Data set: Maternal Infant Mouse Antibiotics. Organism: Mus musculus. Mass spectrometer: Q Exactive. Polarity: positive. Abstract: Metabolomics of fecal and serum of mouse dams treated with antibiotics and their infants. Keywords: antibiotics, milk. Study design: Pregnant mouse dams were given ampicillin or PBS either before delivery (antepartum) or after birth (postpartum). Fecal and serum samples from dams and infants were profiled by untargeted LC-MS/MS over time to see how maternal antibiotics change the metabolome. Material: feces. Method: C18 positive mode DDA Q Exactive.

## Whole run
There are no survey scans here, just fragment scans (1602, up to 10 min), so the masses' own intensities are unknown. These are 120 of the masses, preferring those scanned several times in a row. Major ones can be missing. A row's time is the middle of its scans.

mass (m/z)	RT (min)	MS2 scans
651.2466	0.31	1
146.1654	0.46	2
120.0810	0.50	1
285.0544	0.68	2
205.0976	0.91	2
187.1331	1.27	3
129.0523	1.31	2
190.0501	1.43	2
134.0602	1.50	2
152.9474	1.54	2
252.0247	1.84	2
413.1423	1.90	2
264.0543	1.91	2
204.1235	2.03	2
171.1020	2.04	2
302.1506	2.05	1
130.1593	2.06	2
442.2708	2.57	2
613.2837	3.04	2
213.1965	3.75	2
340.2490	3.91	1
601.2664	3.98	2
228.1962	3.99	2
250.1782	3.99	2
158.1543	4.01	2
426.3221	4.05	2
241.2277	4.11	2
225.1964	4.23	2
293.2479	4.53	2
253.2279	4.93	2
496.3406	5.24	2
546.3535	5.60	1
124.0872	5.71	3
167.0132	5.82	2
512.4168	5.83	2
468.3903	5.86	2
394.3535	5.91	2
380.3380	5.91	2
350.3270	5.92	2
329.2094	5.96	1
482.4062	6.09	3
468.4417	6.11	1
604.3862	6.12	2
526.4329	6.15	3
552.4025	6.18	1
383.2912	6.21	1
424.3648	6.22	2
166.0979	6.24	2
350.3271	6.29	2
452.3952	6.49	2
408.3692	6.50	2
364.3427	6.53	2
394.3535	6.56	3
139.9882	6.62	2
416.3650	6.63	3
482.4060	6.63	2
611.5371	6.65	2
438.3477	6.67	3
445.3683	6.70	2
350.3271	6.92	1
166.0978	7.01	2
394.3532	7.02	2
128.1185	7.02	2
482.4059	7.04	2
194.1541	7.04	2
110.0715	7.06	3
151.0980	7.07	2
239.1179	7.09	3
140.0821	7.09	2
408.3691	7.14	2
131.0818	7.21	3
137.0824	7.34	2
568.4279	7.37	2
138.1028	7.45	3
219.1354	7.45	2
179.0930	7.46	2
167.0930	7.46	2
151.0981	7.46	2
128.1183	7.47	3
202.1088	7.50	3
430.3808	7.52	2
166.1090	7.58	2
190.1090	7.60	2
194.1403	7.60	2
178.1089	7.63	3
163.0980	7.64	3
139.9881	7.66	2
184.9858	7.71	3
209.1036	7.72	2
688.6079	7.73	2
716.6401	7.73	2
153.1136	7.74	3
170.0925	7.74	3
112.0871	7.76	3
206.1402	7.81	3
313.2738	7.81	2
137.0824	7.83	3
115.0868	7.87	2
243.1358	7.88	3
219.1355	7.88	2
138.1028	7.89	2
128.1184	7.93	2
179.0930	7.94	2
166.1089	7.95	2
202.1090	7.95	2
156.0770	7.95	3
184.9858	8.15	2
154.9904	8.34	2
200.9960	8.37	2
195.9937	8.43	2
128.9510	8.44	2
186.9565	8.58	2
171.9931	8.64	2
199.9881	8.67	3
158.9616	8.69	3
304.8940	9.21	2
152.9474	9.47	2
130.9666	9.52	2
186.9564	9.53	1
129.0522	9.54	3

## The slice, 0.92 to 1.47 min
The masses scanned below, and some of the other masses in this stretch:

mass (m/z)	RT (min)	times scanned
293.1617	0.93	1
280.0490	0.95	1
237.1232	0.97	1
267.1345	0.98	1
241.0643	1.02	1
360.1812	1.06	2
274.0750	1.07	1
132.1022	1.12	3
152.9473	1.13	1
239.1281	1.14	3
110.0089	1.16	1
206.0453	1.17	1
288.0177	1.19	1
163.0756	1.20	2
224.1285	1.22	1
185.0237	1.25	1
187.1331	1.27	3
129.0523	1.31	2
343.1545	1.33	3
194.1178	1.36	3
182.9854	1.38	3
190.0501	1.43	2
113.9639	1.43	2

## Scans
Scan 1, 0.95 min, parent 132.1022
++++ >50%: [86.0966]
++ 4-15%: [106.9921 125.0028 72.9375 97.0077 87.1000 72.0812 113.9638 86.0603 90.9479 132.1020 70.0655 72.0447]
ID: Ion C6H14NO2+, likely [M+H]+ of C6H13NO2; structure open. Estimated probability 0.90. Class: Carboxylic acids and derivatives.
Peak formulas, by exact mass:
70.0655: C4H8N+ (loss of C2H6O2)
72.0447: C3H6NO+ (loss of C3H8O)
72.0812: C4H10N+ (loss of C2H4O2)
86.0603: C4H8NO+ (loss of C2H6O)
86.0966: C5H12N+ (loss of CH2O2)
132.1020: C6H14NO2+ (precursor)

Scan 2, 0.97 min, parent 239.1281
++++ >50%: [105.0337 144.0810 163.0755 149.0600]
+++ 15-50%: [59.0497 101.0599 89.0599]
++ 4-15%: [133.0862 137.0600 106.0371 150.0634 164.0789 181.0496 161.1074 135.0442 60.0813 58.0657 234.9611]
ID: Ion formula probably C13H19O4+. Estimated probability 0.71.
Peak formulas, by exact mass:
59.0497: C3H7O+ (loss of C10H12O3)
89.0599: C4H9O2+ (loss of C9H10O2)
101.0599: C5H9O2+ (loss of C8H10O2)
105.0337: C7H5O+ (loss of C6H14O3)
133.0862: C6H13O3+ (loss of C7H6O)
135.0442: C8H7O2+ (loss of C5H12O2)
137.0600: C8H9O2+ (loss of C5H10O2)
149.0600: C9H9O2+ (loss of C4H10O2)
163.0755: C10H11O2+ (loss of C3H8O2)
181.0496: C9H9O4+ (loss of C4H10)

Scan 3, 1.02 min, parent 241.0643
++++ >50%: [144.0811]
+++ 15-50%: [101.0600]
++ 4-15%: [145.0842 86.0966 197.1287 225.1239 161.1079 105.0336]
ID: Ion C10H13N2O3S+, likely [M+H]+ of C10H12N2O3S; structure open. This ion alone may not settle the call. Estimated probability 0.80.
Peak formulas, by exact mass:
101.0600: C5H9O2+ (loss of C5H4N2OS)
105.0336: C7H5O+ (loss of C3H8N2O2S)
144.0811: C10H10N+ (loss of H3NO3S)
161.1079: C10H13N2+ (loss of SO3)

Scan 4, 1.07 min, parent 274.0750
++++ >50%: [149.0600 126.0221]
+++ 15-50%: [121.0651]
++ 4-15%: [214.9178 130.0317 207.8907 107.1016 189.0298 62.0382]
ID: Ion C11H16NO5S+, likely [M+H]+ of C11H15NO5S; structure open. Estimated probability 0.97.
Peak formulas, by exact mass:
121.0651: C8H9O+ (loss of C3H7NO4S)
126.0221: C2H8NO3S+ (loss of C9H8O2)
130.0317: C5H8NOS+ (loss of C6H8O4)
149.0600: C9H9O2+ (loss of C2H7NO3S)
Possible structures for C11H15NO5S [M+H]+ (probability):
O=C(CCc1cccc(O)c1)NCCS(=O)(=O)O (in silico), p=19%
none of these, p=81%

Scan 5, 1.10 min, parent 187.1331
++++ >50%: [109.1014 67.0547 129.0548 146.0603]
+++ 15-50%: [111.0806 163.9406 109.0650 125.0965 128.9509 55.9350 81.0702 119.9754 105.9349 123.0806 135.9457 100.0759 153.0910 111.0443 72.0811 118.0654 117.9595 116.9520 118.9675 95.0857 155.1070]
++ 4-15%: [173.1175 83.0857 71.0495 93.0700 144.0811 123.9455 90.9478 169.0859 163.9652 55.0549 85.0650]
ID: Ion C10H19O3+, likely [M+H]+ of C10H18O3; structure open. Estimated probability 0.90.
Peak formulas, by exact mass:
55.0549: C4H7+ (loss of C6H12O3)
67.0547: C5H7+ (loss of C5H12O3)
71.0495: C4H7O+ (loss of C6H12O2)
81.0702: C6H9+ (loss of C4H10O3)
83.0857: C6H11+ (loss of C4H8O3)
85.0650: C5H9O+ (loss of C5H10O2)
93.0700: C7H9+
95.0857: C7H11+ (loss of C3H8O3)
109.0650: C7H9O+
109.1014: C8H13+ (loss of C2H6O3)
111.0806: C7H11O+ (loss of C3H8O2)
123.0806: C8H11O+
125.0965: C8H13O+ (loss of C2H6O2)
129.0548: C6H9O3+ (loss of C4H10)
153.0910: C9H13O2+
155.1070: C9H15O2+ (loss of CH4O)
173.1175: C9H17O3+ (loss of CH2)

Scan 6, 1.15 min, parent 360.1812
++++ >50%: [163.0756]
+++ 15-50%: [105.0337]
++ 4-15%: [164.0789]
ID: [M+NH4]+ of C20H22O5; best candidate, uncertain: Di(propylene glycol) dibenzoate, CC(COCC(C)OC(=O)c1ccccc1)OC(=O)c1ccccc1. Estimated probability 0.63. Class: Benzene and substituted derivatives.
Peak formulas, by exact mass:
105.0337: C7H5O+
163.0756: C10H11O2+ (loss of C10H15NO3)
Possible structures for C20H22O5 [M+NH4]+ (probability):
Di(propylene glycol) dibenzoate, CC(COCC(C)OC(=O)c1ccccc1)OC(=O)c1ccccc1, p=63%
2-(2-benzoyloxypropoxy)propyl benzoate, CC(COC(=O)c1ccccc1)OCC(C)OC(=O)c1ccccc1, p=14%
2-(1-benzoyloxypropan-2-yloxy)propyl benzoate, CC(COC(=O)c1ccccc1)OC(C)COC(=O)c1ccccc1, p=6%
3-(3-benzoyloxypropoxy)propyl benzoate, O=C(OCCCOCCCOC(=O)c1ccccc1)c1ccccc1, p=4%
none of these, p=13%

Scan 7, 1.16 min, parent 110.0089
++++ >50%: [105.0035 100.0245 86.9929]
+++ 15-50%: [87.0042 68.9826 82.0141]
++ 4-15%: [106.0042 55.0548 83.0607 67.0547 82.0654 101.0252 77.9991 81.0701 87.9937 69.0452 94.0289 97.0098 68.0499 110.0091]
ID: Reads as magnesium adduct ion (MgC3H4NO2+). Estimated probability 0.96.

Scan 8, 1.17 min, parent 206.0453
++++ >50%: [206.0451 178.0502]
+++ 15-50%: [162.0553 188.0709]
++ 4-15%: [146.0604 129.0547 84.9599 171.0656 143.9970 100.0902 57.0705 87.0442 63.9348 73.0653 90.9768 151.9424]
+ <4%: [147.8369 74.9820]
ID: Ion C10H8NO4+, likely [M+H]+ of C10H7NO4; structure open. Estimated probability 0.94. Class: Quinolines and derivatives.
Peak formulas, by exact mass:
162.0553: C9H8NO2+ (loss of CO2)
178.0502: C9H8NO3+ (loss of CO)
206.0451: C10H8NO4+ (precursor)
Possible structures for C10H7NO4 [M+H]+ (probability):
xanthurenic acid, O=C(O)c1cc(O)c2cccc(O)c2n1, p=20%
6-hydroxykynurenic acid, O=C(O)c1cc(=O)c2cc(O)ccc2[nH]1, p=4%
none of these, p=76%

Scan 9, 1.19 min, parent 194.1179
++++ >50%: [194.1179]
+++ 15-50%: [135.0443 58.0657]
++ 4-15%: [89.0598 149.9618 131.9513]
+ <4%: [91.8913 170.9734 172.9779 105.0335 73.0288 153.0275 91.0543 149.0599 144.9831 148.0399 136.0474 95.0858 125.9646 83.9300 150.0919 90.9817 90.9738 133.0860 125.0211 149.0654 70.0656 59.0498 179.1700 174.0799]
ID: Ion formula probably C11H16NO2+. Estimated probability 0.66.
Peak formulas, by exact mass:
58.0657: C3H8N+ (loss of C8H8O2)
59.0498: C3H7O+ (loss of C8H9NO)
70.0656: C4H8N+ (loss of C7H8O2)
73.0288: C3H5O2+ (loss of C8H11N)
91.0543: C7H7+ (loss of C4H9NO2)
95.0858: C7H11+ (loss of C4H5NO2)
105.0335: C7H5O+ (loss of C4H11NO)
135.0443: C8H7O2+ (loss of C3H9N)
149.0599: C9H9O2+ (loss of C2H7N)
150.0919: C9H12NO+ (loss of C2H4O)
194.1179: C11H16NO2+ (precursor)
Possible structures for C11H16NO2 [M]+ (probability):
(3-carboxyphenyl)methyl-trimethylazanium, C[N+](C)(C)Cc1cccc(C(=O)O)c1, p=36%
(4-carboxyphenyl)methyl-trimethylazanium, C[N+](C)(C)Cc1ccc(C(=O)O)cc1, p=5%
none of these, p=59%

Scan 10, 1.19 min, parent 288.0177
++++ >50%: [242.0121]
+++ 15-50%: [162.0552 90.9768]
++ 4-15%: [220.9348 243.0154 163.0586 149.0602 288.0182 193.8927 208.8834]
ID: Ion C10H10NO7S+, likely [M+H]+ of C10H9NO7S; structure open. Estimated probability 0.95.
Peak formulas, by exact mass:
149.0602: C9H9O2+ (loss of CHNO5S)
162.0552: C9H8NO2+ (loss of CH2O5S)
242.0121: C9H8NO5S+ (loss of CH2O2)
288.0182: C10H10NO7S+ (precursor)
Possible structures for C10H9NO7S [M+H]+ (probability):
O=C(O)CC1C(=O)Nc2ccc(OS(=O)(=O)O)cc21 (in silico), p=11%
none of these, p=89%

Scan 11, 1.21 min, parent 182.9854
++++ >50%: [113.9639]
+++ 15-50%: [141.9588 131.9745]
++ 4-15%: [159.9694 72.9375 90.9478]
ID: Reads as inorganic or metal-containing ion. Estimated probability 0.80.

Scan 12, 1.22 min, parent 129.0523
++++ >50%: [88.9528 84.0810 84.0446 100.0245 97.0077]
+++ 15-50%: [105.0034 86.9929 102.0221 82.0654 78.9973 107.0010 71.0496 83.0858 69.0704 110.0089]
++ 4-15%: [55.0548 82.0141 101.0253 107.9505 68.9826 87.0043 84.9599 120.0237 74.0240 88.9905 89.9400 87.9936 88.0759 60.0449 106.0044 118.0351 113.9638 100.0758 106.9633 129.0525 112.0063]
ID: Precursor loses C3H6 to 87.0043. Low-mass fragments fit 84.0446 C4H6NO+, 74.0240 C2H4NO2+, 60.0449 C2H6NO+. No confident formula. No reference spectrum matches.

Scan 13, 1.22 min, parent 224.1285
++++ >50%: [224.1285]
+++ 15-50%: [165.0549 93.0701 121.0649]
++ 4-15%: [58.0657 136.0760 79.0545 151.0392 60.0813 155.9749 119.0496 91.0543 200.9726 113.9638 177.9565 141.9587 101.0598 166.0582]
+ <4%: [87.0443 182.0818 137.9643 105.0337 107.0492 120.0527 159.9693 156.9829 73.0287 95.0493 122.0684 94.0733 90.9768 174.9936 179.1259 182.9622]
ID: Composition C12H18NO3+; not identified further. Estimated probability 1.00.
Peak formulas, by exact mass:
58.0657: C3H8N+ (loss of C9H10O3)
60.0813: C3H10N+ (loss of C9H8O3)
73.0287: C3H5O2+ (loss of C9H13NO)
79.0545: C6H7+ (loss of C6H11NO3)
87.0443: C4H7O2+ (loss of C8H11NO)
91.0543: C7H7+ (loss of C5H11NO3)
93.0701: C7H9+ (loss of C5H9NO3)
95.0493: C6H7O+ (loss of C6H11NO2)
101.0598: C5H9O2+ (loss of C7H9NO)
105.0337: C7H5O+ (loss of C5H13NO2)
107.0492: C7H7O+ (loss of C5H11NO2)
119.0496: C8H7O+ (loss of C4H11NO2)
121.0649: C8H9O+ (loss of C4H9NO2)
136.0760: C8H10NO+ (loss of C4H8O2)
151.0392: C8H7O3+ (loss of C4H11N)
165.0549: C9H9O3+ (loss of C3H9N)
182.0818: C9H12NO3+ (loss of C3H6)
224.1285: C12H18NO3+ (precursor)

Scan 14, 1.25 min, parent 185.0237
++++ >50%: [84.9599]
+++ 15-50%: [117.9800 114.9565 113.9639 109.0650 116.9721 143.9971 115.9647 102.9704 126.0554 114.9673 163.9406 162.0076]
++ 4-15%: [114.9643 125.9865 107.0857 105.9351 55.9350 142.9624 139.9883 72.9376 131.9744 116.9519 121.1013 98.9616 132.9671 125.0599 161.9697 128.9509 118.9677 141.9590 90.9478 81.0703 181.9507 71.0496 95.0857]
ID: Reads as inorganic or metal-containing ion. Estimated probability 0.80.

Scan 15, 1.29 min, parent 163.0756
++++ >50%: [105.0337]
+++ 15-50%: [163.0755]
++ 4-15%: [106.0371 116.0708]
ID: Ion C10H11O2+, likely [M+H]+ of C10H10O2; structure open. This scan alone may not settle the call. Estimated probability 0.88.
Peak formulas, by exact mass:
105.0337: C7H5O+ (loss of C3H6O)
163.0755: C10H11O2+ (precursor)
Possible structures (probability):
Allyl benzoate, C=CCOC(=O)c1ccccc1 as [M+H]+, p=9%
Benzoylacetone, CC(=O)CC(=O)c1ccccc1 as [M+H]+, p=6%
CC(C)C(=O)c1ccc(O)c(O)c1 as [M+H-H2O]+, p=5%
none of these, p=80%

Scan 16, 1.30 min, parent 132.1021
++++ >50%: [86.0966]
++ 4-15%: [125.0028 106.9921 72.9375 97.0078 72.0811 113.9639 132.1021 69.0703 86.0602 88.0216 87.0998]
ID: Ion C6H14NO2+, likely [M+H]+ of C6H13NO2; structure open. Estimated probability 0.90.
Peak formulas, by exact mass:
69.0703: C5H9+ (loss of CH5NO2)
72.0811: C4H10N+ (loss of C2H4O2)
86.0602: C4H8NO+ (loss of C2H6O)
86.0966: C5H12N+ (loss of CH2O2)
132.1021: C6H14NO2+ (precursor)
Possible structures for C6H13NO2 [M+H]+ (probability):
Leucine, CC(C)CC(N)C(=O)O, p=6%
Norleucine, CCCCC(N)C(=O)O, p=4%
none of these, p=90%

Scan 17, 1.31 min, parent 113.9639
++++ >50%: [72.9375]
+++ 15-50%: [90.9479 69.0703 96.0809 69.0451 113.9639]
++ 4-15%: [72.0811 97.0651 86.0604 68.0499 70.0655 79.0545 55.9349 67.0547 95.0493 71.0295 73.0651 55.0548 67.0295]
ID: Reads as iron adduct ion (FeC2H4NO+). Estimated probability 0.97.

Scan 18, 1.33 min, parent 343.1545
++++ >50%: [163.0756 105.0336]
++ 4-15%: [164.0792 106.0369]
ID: [M+H]+ of C20H22O5; best candidate, uncertain: Di(propylene glycol) dibenzoate, CC(COCC(C)OC(=O)c1ccccc1)OC(=O)c1ccccc1. Estimated probability 0.61. Class: Benzene and substituted derivatives.
Peak formulas, by exact mass:
105.0336: C7H5O+
163.0756: C10H11O2+ (loss of C10H12O3)
Possible structures for C20H22O5 [M+H]+ (probability):
Di(propylene glycol) dibenzoate, CC(COCC(C)OC(=O)c1ccccc1)OC(=O)c1ccccc1, p=61%
2-(2-benzoyloxypropoxy)propyl benzoate, CC(COC(=O)c1ccccc1)OCC(C)OC(=O)c1ccccc1, p=11%
3-(3-benzoyloxypropoxy)propyl benzoate, O=C(OCCCOCCCOC(=O)c1ccccc1)c1ccccc1, p=10%
2-(1-benzoyloxypropan-2-yloxy)propyl benzoate, CC(COC(=O)c1ccccc1)OC(C)COC(=O)c1ccccc1, p=9%
none of these, p=9%

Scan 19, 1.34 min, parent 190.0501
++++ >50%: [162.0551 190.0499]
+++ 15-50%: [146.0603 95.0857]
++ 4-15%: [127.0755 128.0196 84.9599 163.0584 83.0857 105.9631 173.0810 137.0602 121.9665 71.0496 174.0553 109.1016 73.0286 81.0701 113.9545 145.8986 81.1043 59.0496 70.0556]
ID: Ion C10H8NO3+, likely [M+H]+ of C10H7NO3; structure open. Estimated probability 0.77.
Peak formulas, by exact mass:
146.0603: C9H8NO+ (loss of CO2)
162.0551: C9H8NO2+ (loss of CO)
190.0499: C10H8NO3+ (precursor)
Possible structures for C10H7NO3 [M+H]+ (probability):
Kynurenic acid, O=C(O)c1cc(=O)c2ccccc2[nH]1, p=36%
8-hydroxy-2-quinolinecarboxylic acid, O=C(O)c1ccc2cccc(O)c2n1, p=5%
none of these, p=59%

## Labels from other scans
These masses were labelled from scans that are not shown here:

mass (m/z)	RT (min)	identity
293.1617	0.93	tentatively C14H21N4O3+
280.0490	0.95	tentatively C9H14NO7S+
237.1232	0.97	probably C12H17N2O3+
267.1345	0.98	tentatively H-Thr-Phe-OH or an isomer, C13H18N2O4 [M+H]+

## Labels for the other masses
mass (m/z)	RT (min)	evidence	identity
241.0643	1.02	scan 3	probably C10H12N2O3S [M+H]+
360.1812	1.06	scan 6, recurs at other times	tentatively Di(propylene glycol) dibenzoate, C20H22O5 [M+NH4]+, usually a lab contaminant (perhaps background, or a peak's tail)
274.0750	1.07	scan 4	probably C11H15NO5S [M+H]+
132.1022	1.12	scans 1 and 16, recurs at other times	probably C6H13NO2 [M+H]+ (perhaps background, or a peak's tail)
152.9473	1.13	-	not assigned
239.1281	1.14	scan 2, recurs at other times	tentatively C13H19O4+ (perhaps background, or a peak's tail)
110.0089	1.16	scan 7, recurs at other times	probably a magnesium adduct ion (perhaps background, or a peak's tail)
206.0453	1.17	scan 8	probably C10H7NO4 [M+H]+
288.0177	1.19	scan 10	probably C10H9NO7S [M+H]+
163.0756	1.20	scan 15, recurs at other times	probably C10H10O2 [M+H]+ (perhaps background, or a peak's tail)
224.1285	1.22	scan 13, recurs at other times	C12H18NO3+ (perhaps background, or a peak's tail)
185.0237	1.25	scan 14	probably an inorganic or metal-containing ion
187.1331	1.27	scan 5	probably C10H18O3 [M+H]+
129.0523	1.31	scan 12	not assigned
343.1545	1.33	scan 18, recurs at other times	tentatively Di(propylene glycol) dibenzoate, C20H22O5 [M+H]+, usually a lab contaminant (perhaps background, or a peak's tail)
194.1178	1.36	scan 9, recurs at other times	tentatively C11H16NO2+ (perhaps background, or a peak's tail)
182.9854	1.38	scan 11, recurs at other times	probably an inorganic or metal-containing ion (perhaps background, or a peak's tail)
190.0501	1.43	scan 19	probably C10H7NO3 [M+H]+
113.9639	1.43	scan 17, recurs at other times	probably an iron adduct ion (perhaps background, or a peak's tail)